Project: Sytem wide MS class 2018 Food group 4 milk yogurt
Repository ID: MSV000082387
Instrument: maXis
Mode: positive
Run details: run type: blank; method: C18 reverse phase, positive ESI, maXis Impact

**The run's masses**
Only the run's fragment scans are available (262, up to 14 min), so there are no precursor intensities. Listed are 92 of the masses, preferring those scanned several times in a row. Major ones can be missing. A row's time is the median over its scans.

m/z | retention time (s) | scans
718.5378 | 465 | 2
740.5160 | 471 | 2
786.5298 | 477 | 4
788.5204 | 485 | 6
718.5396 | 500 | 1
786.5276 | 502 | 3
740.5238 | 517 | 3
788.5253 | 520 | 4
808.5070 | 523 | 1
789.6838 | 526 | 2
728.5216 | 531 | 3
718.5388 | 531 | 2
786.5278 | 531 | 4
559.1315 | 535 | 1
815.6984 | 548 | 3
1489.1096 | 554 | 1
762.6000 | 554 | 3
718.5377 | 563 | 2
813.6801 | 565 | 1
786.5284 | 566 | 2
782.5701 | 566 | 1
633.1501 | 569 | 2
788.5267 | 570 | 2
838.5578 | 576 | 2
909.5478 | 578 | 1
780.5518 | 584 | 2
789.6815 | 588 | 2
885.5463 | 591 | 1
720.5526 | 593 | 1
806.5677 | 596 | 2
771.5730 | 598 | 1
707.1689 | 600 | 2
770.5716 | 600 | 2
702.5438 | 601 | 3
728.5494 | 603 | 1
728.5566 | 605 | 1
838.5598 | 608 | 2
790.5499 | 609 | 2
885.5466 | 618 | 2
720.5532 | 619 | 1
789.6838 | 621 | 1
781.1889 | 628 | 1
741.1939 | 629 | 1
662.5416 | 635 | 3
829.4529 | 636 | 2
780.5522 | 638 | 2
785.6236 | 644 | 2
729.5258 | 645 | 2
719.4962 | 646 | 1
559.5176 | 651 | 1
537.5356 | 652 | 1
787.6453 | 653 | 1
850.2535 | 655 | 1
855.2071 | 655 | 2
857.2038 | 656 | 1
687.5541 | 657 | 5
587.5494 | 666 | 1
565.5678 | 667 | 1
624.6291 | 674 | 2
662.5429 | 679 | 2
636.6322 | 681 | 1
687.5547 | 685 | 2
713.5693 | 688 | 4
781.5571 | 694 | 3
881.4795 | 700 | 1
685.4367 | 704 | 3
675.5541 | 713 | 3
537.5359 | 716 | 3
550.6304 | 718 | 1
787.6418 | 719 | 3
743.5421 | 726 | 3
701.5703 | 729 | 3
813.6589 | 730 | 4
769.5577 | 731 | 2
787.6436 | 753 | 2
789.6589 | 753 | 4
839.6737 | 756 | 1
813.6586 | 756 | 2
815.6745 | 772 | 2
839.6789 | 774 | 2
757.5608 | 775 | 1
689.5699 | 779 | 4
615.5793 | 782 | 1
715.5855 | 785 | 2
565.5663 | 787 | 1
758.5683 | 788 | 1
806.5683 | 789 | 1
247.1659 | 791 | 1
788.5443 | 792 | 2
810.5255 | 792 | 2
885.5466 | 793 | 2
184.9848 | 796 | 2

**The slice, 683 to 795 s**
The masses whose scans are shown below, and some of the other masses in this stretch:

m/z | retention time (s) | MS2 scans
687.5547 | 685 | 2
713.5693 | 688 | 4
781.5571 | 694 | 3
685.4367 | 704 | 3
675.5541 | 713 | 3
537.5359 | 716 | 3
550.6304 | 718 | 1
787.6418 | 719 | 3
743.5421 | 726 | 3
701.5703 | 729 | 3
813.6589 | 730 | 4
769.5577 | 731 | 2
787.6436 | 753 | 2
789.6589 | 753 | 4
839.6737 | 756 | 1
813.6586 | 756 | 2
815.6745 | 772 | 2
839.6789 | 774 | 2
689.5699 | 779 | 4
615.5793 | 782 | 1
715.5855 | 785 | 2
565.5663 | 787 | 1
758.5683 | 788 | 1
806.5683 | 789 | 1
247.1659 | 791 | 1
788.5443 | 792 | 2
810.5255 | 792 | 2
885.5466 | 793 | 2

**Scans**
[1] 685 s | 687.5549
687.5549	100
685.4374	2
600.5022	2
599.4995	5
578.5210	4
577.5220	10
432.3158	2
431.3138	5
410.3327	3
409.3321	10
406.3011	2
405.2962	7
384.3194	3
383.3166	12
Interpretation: Likely formula C41H76O6 ([M+Na]+, ion C41H76NaO6+). Class: Glycerolipids.
Peak assignments:
  687.5549: C41H76NaO6+ precursor
  599.4995: C37H68NaO4+ (C4H8O2 lost)
  577.5220: C37H69O4+ (C4H7NaO2 lost)
  431.3138: C25H44NaO4+
  409.3321: C25H45O4+
  405.2962: C23H42NaO4+
  383.3166: C23H43O4+

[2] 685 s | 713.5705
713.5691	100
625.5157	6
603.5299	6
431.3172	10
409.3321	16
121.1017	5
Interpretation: Likely formula C43H78O6 ([M+Na]+, ion C43H78NaO6+). Class: Glycerolipids. This scan alone may not settle the call.
Peak assignments:
  713.5691: C43H78NaO6+ precursor
  625.5157: C39H70NaO4+ (C4H8O2 lost)
  603.5299: C37H72NaO4+ (C6H6O2 lost)
  431.3172: C27H43O4+
  409.3321: C25H45O4+
  121.1017: C9H13+

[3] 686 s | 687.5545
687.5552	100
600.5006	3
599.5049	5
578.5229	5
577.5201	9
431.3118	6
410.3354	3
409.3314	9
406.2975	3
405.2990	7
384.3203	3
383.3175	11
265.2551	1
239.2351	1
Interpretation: Likely formula C41H76O6 ([M+Na]+, ion C41H76NaO6+). Class: Glycerolipids.
Peak assignments:
  687.5552: C41H76NaO6+ precursor
  599.5049: C39H67O4+
  577.5201: C37H69O4+ (C4H7NaO2 lost)
  431.3118: C25H44NaO4+
  409.3314: C25H45O4+
  383.3175: C23H43O4+

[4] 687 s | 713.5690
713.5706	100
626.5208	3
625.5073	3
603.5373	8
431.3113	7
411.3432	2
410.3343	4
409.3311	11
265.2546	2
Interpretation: Likely formula C43H78O6 ([M+Na]+, ion C43H78NaO6+). Class: Glycerolipids.
Peak assignments:
  713.5706: C43H78NaO6+ precursor
  603.5373: C39H71O4+ (C4H7NaO2 lost)
  431.3113: C25H44NaO4+
  411.3432: C23H48NaO4+
  409.3311: C25H45O4+

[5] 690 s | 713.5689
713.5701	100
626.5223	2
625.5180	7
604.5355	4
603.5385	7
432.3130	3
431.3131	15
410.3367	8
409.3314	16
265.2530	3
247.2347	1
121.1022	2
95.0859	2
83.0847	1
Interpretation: Composition C43H78NaO6+; not identified further. Class: Glycerolipids.
Peak assignments:
  713.5701: C43H78NaO6+ precursor
  431.3131: C25H44NaO4+
  409.3314: C25H45O4+
  265.2530: C18H33O+
  121.1022: C9H13+
  95.0859: C7H11+
  83.0847: C6H11+

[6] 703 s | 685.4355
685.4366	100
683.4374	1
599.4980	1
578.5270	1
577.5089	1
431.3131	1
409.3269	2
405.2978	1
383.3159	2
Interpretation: Composition C42H63NaO4P+; not identified further. Another ion of the same compound would help confirm this.

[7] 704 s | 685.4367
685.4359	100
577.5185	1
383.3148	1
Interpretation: Composition C42H63NaO4P+; not identified further. Another ion of the same compound would help confirm this.

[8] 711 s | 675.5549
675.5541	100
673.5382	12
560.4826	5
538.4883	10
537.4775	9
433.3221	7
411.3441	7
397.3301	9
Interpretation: Ion formula probably C40H76NaO6+. This scan alone may not settle the call.

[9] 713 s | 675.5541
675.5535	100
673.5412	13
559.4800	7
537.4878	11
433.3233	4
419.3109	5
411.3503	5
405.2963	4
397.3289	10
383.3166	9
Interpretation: Ion formula probably C40H76NaO6+. Class: Glycerolipids.
Peak assignments:
  675.5535: C40H76NaO6+ precursor
  405.2963: C23H42NaO4+
  397.3289: C22H46NaO4+
  383.3166: C23H43O4+

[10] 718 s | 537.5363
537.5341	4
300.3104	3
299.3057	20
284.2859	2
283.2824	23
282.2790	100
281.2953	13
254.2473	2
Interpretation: Tentatively N-[2-(hexadecanoylamino)ethyl]hexadecanamide, CCCCCCCCCCCCCCCC(=O)NCCNC(=O)CCCCCCCCCCCCCCC or a related isomer (C34H68N2O2, [M+H]+). Class: Fatty Acyls.
Peak assignments:
  537.5341: C34H69N2O2+ precursor
  299.3057: C18H39N2O+
  282.2790: C18H36NO+
  281.2953: C18H37N2+

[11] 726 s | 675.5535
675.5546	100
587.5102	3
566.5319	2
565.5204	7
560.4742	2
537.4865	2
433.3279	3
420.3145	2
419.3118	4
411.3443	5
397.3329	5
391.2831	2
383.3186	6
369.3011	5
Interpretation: Likely formula C40H76O6 ([M+Na]+, ion C40H76NaO6+). Class: Glycerolipids.
Peak assignments:
  675.5546: C40H76NaO6+ precursor
  565.5204: C36H69O4+ (C4H7NaO2 lost)
  433.3279: C25H46NaO4+
  419.3118: C24H44NaO4+
  411.3443: C23H48NaO4+
  397.3329: C24H45O4+
  391.2831: C22H40NaO4+
  369.3011: C22H41O4+

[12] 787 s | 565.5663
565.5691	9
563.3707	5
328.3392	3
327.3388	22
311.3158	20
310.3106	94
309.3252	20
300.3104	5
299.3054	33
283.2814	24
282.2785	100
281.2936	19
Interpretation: Likely formula C36H72N2O2 ([M+H]+, ion C36H73N2O2+). Class: Fatty Acyls.
Structure candidates for C36H72N2O2 [M+H]+, most likely first:
  N-[2-(hexadecanoylamino)ethyl]octadecanamide, CCCCCCCCCCCCCCCCCC(=O)NCCNC(=O)CCCCCCCCCCCCCCC: 59%
  other: 41%
Peak assignments:
  565.5691: C36H73N2O2+ precursor
  310.3106: C20H40NO+
  309.3252: C20H41N2+
  299.3054: C18H39N2O+
  282.2785: C18H36NO+

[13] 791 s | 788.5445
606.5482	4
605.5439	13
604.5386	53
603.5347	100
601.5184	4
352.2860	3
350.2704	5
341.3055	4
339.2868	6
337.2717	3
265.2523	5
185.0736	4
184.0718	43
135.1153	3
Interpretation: Lipid: PS 36:2 (C42H78NO10P, [M+H]+). Only the total of carbons and double bonds is known.
Peak assignments:
  603.5347: C39H71O4+ (C3H8NO6P lost)
  601.5184: C39H69O4+ (C3H10NO6P lost)
  350.2704: C21H36NO3+
  341.3055: C21H41O3+
  265.2523: C18H33O+

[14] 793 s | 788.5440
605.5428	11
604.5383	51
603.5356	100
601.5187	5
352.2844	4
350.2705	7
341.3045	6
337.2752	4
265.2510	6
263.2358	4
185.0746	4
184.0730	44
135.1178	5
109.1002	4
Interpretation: Fragments are those of a phosphatidylserine. Mass fits PS 36:2, C42H78NO10P, as [M+H]+.
Peak assignments:
  603.5356: C39H71O4+ (C3H8NO6P lost)
  601.5187: C39H69O4+ (C3H10NO6P lost)
  352.2844: C21H38NO3+
  350.2705: C21H36NO3+
  341.3045: C21H41O3+
  337.2752: C21H37O3+
  135.1178: C10H15+

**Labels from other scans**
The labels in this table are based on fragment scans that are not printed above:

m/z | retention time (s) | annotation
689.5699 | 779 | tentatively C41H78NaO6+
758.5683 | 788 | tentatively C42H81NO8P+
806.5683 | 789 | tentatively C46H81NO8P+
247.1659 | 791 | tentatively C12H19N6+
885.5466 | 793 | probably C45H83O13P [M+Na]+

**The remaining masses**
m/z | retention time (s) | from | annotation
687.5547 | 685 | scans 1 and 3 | probably C41H76O6 [M+Na]+
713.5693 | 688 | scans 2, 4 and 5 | probably C43H78O6 [M+Na]+
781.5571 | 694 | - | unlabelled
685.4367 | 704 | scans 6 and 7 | probably C42H63NaO4P+
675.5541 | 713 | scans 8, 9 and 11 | probably C40H76O6 [M+Na]+
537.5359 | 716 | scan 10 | tentatively N-[2-(hexadecanoylamino)ethyl]hexadecanamide or an isomer, C34H68N2O2 [M+H]+, usually a lab contaminant
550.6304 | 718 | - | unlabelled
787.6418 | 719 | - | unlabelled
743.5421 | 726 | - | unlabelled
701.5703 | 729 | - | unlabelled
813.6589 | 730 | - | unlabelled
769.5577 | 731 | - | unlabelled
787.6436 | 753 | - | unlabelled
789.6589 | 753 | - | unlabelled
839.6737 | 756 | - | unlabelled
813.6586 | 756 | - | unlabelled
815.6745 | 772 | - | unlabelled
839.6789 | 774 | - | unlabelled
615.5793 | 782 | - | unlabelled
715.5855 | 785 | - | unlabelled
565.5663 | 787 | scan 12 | probably C36H72N2O2 [M+H]+
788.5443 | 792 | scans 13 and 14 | PS 36:2, C42H78NO10P [M+H]+
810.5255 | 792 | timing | probably [M+Na]+ of the molecule that gives 788.5443 (PS 36:2)

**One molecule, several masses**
- At 792 s, 2 masses probably come from one molecule, PS 36:2 (C42H78NO10P): 788.5443 [M+H]+ and 810.5255 [M+Na]+.